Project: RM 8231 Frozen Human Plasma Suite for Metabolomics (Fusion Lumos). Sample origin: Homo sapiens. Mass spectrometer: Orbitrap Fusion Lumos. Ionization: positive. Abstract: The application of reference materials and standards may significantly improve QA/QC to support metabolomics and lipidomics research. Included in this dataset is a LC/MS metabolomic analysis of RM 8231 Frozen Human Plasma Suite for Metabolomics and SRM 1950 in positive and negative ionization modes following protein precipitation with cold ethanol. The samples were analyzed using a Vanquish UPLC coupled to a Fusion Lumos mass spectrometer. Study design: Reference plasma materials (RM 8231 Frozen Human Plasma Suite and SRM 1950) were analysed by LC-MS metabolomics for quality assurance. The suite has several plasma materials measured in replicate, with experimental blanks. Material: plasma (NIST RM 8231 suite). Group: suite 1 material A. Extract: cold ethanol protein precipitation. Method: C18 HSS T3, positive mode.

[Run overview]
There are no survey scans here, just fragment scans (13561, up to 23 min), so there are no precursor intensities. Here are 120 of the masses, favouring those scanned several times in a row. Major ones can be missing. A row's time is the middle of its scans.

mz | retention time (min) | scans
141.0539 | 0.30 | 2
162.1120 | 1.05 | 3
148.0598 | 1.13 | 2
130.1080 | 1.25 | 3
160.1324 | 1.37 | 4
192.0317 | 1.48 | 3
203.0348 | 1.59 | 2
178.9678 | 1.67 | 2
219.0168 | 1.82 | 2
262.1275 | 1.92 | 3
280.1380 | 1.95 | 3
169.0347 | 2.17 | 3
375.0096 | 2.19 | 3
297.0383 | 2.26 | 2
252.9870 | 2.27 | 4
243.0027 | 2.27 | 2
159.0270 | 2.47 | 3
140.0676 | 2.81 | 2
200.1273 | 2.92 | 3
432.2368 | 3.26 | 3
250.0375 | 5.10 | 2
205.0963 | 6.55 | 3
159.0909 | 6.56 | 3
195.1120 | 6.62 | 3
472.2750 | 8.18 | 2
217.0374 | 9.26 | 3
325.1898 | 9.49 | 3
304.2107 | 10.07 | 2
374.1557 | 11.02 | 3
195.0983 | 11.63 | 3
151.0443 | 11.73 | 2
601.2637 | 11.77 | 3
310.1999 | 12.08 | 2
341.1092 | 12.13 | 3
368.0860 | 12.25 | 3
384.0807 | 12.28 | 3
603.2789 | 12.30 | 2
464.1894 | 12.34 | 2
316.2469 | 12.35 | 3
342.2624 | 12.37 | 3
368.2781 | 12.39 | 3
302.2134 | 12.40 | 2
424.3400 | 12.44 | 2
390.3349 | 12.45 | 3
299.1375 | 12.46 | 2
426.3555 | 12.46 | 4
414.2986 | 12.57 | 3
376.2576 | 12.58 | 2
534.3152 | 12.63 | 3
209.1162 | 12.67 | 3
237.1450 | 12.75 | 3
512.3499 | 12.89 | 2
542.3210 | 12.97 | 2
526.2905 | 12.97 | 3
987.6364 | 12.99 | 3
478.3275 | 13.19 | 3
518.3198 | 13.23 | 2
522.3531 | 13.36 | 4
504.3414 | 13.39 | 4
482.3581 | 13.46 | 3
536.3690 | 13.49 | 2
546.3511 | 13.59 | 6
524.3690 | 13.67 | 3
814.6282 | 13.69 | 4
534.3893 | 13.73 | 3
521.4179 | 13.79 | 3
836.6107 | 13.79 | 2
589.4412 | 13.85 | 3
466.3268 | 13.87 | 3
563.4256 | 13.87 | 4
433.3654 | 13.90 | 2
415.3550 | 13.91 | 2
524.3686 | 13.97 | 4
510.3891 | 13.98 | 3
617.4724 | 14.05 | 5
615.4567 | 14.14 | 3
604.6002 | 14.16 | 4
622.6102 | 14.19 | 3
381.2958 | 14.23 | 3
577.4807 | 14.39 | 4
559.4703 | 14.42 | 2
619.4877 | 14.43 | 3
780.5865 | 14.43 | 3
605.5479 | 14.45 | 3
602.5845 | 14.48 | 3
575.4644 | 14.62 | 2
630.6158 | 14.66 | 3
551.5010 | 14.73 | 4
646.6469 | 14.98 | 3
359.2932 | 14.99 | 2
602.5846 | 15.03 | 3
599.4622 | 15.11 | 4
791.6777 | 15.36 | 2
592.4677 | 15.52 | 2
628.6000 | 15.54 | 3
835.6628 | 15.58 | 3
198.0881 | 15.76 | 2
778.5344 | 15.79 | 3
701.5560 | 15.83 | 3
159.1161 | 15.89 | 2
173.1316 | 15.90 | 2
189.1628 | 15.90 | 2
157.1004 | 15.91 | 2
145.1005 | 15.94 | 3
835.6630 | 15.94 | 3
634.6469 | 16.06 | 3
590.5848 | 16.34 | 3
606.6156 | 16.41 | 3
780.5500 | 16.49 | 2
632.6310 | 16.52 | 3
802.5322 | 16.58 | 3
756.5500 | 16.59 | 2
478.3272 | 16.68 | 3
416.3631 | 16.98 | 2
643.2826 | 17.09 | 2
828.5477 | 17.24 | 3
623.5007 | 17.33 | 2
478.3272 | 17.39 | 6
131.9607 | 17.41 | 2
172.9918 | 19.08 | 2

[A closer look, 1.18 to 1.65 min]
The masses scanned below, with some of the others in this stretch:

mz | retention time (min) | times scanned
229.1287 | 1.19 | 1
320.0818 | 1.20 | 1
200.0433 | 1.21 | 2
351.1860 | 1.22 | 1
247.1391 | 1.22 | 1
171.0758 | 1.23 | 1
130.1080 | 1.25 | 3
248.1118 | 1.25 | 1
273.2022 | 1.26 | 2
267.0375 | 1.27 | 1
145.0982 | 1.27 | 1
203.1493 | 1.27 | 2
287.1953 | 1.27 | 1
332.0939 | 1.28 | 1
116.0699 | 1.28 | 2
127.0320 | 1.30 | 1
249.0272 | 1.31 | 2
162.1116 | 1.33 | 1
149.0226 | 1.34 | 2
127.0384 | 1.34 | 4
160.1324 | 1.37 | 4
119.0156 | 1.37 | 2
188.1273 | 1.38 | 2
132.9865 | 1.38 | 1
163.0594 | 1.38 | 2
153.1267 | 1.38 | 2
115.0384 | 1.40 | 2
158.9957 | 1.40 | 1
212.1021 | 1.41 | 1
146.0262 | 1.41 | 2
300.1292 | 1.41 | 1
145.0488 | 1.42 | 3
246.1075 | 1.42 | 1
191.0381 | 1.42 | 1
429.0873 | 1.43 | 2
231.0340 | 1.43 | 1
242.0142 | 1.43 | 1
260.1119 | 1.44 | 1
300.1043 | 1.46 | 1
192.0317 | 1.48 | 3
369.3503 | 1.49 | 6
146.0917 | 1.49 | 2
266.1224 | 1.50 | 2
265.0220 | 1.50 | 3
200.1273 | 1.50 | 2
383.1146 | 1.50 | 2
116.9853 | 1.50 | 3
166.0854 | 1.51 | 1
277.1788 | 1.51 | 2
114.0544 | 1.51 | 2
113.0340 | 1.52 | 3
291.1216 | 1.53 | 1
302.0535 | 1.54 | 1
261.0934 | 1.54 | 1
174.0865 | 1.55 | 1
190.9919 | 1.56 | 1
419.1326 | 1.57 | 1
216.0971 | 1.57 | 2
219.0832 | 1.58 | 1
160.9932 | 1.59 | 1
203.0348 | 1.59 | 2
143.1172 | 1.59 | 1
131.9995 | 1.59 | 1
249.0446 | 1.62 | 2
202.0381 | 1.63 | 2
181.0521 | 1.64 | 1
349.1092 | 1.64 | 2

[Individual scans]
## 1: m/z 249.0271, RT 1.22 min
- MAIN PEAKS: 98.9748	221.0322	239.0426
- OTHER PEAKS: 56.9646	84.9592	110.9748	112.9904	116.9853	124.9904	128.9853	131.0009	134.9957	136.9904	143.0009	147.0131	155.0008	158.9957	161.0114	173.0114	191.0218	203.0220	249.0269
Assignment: Likely calcium adduct ion: CaC7H13O7+.

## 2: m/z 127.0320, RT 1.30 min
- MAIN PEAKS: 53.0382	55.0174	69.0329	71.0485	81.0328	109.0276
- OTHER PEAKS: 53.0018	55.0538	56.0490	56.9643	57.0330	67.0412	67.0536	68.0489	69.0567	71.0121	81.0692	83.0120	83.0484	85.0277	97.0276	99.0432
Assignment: Low-mass fragments fit 68.0489 C4H6N+, 53.0382 C4H5+. Formula: undetermined. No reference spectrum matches.

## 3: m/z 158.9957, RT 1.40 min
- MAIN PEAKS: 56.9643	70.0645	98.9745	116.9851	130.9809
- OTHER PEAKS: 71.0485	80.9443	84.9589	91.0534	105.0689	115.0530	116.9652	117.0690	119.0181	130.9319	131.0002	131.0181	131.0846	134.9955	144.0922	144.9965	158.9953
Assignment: Mass differences fit C2H2O to 116.9851, C2H4O2 to 98.9745. Formula: undetermined. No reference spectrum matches.

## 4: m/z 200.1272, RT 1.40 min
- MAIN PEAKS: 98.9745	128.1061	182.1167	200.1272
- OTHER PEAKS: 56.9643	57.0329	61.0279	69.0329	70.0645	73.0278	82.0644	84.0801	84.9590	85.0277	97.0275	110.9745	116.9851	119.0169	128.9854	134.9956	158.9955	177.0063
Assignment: Mass differences fit H2O to 182.1167. Composition C10H18NO3+; not identified further.

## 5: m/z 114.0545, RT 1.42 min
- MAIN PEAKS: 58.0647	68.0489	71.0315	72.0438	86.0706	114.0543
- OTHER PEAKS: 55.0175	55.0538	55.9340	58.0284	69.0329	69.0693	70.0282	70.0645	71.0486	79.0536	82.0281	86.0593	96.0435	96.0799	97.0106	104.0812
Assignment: Mass differences fit CO to 86.0593, C2H2O to 72.0438, CO2 to 70.0645, CH2O2 to 68.0489. Ion C5H8NO2+, likely [M+H]+ of C5H7NO2; structure open.

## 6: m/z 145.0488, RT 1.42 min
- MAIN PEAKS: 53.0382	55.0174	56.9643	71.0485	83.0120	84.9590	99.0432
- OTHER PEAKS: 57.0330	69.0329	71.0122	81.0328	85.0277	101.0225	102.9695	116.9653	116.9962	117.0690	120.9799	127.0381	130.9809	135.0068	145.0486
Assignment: Mass differences fit CH2O2 to 99.0432, C2H4O2 to 85.0277, CH2O2 + H2O to 81.0328, C2H2O3 to 71.0485. Composition C6H9O4+; not identified further.

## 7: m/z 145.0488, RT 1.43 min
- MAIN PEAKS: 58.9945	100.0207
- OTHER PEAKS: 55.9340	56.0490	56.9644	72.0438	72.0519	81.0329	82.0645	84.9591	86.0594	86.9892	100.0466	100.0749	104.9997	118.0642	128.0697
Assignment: Best ion formula, uncertain: C6H9O4+. This scan alone may not settle the call. Much of the strong signal is not assigned to this ion.

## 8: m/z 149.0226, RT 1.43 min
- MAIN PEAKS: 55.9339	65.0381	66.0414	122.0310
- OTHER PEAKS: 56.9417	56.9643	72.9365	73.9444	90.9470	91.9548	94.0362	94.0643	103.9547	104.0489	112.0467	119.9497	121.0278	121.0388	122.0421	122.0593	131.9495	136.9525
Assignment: Best ion formula, uncertain: C8H5O3+. This scan alone may not settle the call. Much of the strong signal is not assigned to this ion.

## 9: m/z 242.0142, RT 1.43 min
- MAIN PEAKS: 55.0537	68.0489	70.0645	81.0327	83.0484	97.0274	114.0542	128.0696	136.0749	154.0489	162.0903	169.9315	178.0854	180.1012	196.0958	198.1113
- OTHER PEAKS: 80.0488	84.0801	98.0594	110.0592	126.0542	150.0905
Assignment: Formula: undetermined. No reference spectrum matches.

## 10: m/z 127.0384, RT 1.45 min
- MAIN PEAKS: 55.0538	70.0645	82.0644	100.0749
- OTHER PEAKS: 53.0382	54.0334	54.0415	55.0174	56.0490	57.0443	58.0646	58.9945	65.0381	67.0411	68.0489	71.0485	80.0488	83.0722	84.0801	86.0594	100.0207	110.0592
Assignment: Low-mass fragments fit 57.0443 C2H5N2+, 55.0538 C4H7+, 54.0334 C3H4N+, 53.0382 C4H5+. Formula: undetermined. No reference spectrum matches.

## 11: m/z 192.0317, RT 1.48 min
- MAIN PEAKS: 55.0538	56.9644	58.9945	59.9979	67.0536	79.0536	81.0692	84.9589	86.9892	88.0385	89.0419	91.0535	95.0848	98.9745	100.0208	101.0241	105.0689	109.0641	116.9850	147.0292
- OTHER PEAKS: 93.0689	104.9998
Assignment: Ion C6H10NO4S+, likely [M+H]+ of C6H9NO4S; structure open.

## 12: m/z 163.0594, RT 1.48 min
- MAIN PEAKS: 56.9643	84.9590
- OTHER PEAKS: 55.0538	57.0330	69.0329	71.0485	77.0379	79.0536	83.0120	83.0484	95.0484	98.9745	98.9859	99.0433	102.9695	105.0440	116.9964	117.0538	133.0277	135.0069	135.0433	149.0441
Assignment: Best ion formula, uncertain: C6H11O5+. Much of the strong signal is not assigned to this ion.

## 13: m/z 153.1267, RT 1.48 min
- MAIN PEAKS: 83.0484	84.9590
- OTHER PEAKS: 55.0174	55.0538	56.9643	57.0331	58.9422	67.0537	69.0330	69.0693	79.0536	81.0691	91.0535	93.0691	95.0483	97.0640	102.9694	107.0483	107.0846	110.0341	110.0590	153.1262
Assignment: Ion C10H17O+, likely [M+H]+ of C10H16O; structure open. Much of the strong signal is not assigned to this ion.

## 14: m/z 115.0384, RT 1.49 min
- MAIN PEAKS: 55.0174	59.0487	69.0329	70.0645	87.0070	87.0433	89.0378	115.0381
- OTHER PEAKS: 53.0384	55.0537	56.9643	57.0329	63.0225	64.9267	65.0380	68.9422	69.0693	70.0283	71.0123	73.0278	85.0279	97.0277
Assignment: Mass differences fit CO to 87.0433, C2H4 to 87.0070, CH2O2 to 69.0329, C2H4O2 to 55.0174. Low-mass fragments fit 87.0433 C4H7O2+, 87.0070 C3H3O3+, 69.0329 C4H5O+, 59.0487 C3H7O+, 55.0174 C3H3O+. Formula: undetermined. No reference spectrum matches.

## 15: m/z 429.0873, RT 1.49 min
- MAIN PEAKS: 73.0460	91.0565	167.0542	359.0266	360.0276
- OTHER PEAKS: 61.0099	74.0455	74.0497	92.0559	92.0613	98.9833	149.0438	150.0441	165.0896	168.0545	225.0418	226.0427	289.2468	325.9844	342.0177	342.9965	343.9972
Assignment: Reads as siloxane background ion. This scan alone may not settle the call.

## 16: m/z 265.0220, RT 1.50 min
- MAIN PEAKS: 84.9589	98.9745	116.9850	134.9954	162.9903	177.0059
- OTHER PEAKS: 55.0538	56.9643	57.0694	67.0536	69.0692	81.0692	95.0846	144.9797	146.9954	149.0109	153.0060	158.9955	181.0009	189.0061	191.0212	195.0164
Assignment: Likely calcium adduct ion: CaC7H13O8+. This scan alone may not settle the call.

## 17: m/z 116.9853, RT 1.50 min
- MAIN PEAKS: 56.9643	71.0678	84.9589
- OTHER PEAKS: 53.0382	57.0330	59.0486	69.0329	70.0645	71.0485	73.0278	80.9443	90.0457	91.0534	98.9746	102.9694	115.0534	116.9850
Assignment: Likely calcium adduct ion: CaC2H5O3+.

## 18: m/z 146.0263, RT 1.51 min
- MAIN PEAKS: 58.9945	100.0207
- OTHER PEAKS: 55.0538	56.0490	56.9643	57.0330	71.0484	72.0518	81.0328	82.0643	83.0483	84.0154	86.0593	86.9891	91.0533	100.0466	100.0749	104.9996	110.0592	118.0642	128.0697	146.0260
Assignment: Mass differences fit CH2O2 to 100.0207. Ion C5H8NO2S+, likely [M+H]+ of C5H7NO2S; structure open. Likely class: Carboxylic acids and derivatives.

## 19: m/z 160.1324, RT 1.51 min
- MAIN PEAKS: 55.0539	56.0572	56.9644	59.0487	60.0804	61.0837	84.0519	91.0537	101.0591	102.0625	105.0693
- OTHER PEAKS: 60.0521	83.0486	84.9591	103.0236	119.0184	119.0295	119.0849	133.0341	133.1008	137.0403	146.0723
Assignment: Mass differences fit C3H9N to 101.0591. Composition C8H18NO2+; not identified further. Much of the strong signal is not assigned to this ion.

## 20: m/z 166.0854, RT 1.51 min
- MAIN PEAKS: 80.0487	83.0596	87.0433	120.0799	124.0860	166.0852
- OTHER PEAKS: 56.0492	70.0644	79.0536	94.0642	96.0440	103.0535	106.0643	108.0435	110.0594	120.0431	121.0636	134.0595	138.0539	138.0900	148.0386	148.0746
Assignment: Mass differences fit H2O to 148.0746, C2H4 to 138.0539, CH3NO to 121.0636, CH2O2 to 120.0799. Ion C9H12NO2+, likely [M+H]+ of C9H11NO2; structure open.
Possible structures for C9H11NO2 [M+H]+ (probability): Phenylalanine, NC(Cc1ccccc1)C(=O)O 15%; prop-2-enyl 2-pyrrol-1-ylacetate, C=CCOC(=O)Cn1cccc1 4%; other 81%

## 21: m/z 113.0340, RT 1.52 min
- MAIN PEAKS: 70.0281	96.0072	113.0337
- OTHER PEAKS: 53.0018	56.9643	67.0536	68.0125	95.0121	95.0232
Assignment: Mass differences fit NH3 to 96.0072, HNCO to 70.0281. Tentatively Uracil, O=c1cc[nH]c(=O)[nH]1 (C4H4N2O2, [M+H]+). Likely class: Diazines.
Possible structures for C4H4N2O2 [M+H]+ (probability): Uracil, O=c1cc[nH]c(=O)[nH]1 61%; other 39%

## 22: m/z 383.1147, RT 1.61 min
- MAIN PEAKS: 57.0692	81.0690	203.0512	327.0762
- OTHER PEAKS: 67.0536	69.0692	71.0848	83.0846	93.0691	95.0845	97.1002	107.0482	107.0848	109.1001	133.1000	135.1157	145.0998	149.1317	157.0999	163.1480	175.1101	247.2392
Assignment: Mass differences fit C6H12O6 to 203.0512. Low-mass fragments fit 157.0999 C12H13+, 107.0482 C7H7O+, 95.0845 C7H11+, 81.0690 C6H9+, 57.0692 C4H9+. Ranked ion formulas (unconfirmed): C12H24NaO12+ 0.22; C18H23O7S+ 0.13. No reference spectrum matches.

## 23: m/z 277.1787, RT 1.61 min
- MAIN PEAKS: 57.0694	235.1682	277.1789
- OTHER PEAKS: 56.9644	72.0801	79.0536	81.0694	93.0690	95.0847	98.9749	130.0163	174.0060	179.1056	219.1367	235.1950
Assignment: Mass differences fit C2H2O to 235.1682. Tentatively (2,6-ditert-butyl-4-formylphenyl) acetate, CC(=O)Oc1c(C(C)(C)C)cc(C=O)cc1C(C)(C)C or a related isomer (C17H24O3, [M+H]+).
Possible structures for C17H24O3 [M+H]+ (probability): (2,6-ditert-butyl-4-formylphenyl) acetate, CC(=O)Oc1c(C(C)(C)C)cc(C=O)cc1C(C)(C)C 29%; (2,4-ditert-butyl-6-formylphenyl) acetate, CC(=O)Oc1c(C=O)cc(C(C)(C)C)cc1C(C)(C)C 5%; (3,6-ditert-butyl-2-formylphenyl) acetate, CC(=O)Oc1c(C(C)(C)C)ccc(C(C)(C)C)c1C=O 3%; CC(=O)OC=C1C=C(C(C)(C)C)C(=O)C(C(C)(C)C)=C1 3%; other 60%

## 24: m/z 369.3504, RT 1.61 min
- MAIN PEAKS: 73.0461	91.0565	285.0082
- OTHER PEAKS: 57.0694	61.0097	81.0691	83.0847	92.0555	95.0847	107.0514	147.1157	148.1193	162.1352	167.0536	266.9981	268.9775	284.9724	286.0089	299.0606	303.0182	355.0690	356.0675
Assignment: Reads as siloxane background ion.

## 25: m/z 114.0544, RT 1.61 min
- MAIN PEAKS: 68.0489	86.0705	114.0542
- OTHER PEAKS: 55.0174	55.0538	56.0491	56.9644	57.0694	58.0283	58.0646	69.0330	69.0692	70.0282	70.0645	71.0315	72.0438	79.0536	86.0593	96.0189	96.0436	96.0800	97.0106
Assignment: Mass differences fit CO to 86.0593, C2H2O to 72.0438, CO2 to 70.0645, CH2O2 to 68.0489. Ion C5H8NO2+, likely [M+H]+ of C5H7NO2; structure open.

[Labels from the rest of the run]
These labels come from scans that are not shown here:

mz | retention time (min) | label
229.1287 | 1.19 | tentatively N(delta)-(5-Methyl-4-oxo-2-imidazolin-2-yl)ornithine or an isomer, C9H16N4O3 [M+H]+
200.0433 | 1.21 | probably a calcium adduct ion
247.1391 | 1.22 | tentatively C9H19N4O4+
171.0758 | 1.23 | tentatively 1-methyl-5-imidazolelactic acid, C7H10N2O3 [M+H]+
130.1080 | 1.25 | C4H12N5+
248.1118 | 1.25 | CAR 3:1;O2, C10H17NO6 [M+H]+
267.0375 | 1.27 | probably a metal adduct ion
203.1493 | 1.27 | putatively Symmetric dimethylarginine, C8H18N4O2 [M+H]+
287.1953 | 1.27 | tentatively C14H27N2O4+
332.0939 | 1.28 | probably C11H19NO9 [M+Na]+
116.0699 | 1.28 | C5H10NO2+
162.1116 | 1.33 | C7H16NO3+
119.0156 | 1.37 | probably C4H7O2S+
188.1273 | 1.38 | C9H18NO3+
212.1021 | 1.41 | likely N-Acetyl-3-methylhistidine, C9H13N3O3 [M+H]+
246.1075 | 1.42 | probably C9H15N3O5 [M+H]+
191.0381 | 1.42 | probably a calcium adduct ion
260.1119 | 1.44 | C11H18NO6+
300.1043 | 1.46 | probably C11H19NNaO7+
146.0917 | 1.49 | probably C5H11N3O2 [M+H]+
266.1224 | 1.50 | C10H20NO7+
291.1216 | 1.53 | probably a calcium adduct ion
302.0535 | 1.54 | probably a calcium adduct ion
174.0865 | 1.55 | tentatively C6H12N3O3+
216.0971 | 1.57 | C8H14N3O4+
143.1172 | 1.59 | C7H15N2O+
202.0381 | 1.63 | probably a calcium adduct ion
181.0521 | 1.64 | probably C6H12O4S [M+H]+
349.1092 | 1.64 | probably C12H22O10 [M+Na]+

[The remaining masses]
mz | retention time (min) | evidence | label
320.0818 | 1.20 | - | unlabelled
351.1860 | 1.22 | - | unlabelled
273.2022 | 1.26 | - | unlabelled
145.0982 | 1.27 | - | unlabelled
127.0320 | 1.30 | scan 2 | unlabelled
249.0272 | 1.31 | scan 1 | probably a calcium adduct ion
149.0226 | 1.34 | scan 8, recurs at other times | tentatively C8H5O3+ (the spectrum may be mixed) (perhaps background, or a peak's tail)
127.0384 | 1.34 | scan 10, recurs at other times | unlabelled (perhaps background, or a peak's tail)
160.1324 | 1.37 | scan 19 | probably C8H18NO2+ (the spectrum may be mixed)
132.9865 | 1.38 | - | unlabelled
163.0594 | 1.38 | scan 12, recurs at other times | tentatively C6H11O5+ (the spectrum may be mixed) (perhaps background, or a peak's tail)
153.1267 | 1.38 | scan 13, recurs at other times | probably C10H16O [M+H]+ (the spectrum may be mixed) (perhaps background, or a peak's tail)
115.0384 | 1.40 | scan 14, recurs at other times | unlabelled (perhaps background, or a peak's tail)
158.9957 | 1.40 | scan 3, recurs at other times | unlabelled (perhaps background, or a peak's tail)
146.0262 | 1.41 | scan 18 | probably C5H7NO2S [M+H]+
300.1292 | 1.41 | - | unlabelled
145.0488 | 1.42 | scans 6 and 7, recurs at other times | C6H9O4+ (perhaps background, or a peak's tail)
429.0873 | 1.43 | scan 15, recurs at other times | probably a siloxane background ion (perhaps background, or a peak's tail)
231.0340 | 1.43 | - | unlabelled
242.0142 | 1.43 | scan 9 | unlabelled
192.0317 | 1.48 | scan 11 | probably C6H9NO4S [M+H]+
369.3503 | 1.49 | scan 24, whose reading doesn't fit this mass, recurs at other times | unlabelled (perhaps background, or a peak's tail)
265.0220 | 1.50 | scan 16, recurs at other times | probably a calcium adduct ion (perhaps background, or a peak's tail)
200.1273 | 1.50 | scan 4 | C10H18NO3+
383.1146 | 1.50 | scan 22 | unlabelled
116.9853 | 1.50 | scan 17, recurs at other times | probably a calcium adduct ion (perhaps background, or a peak's tail)
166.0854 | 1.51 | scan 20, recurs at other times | probably C9H11NO2 [M+H]+ (perhaps background, or a peak's tail)
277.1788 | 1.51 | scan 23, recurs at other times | tentatively (2,6-ditert-butyl-4-formylphenyl) acetate or an isomer, C17H24O3 [M+H]+, usually a lab contaminant (perhaps background, or a peak's tail)
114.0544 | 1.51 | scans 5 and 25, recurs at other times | probably C5H7NO2 [M+H]+ (perhaps background, or a peak's tail)
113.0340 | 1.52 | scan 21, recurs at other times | tentatively Uracil, C4H4N2O2 [M+H]+ (perhaps background, or a peak's tail)
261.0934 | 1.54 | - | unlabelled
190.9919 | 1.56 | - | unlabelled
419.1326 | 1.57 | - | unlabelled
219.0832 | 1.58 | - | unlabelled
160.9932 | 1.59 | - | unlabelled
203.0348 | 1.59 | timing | probably [M+Na]+ of the molecule that gives 181.0521 (C6H12O4S)
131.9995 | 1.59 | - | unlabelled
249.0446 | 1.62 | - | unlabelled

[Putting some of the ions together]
- At 1.64 min, 2 masses probably come from one molecule, C6H12O4S: 181.0521 [M+H]+ and 203.0348 [M+Na]+.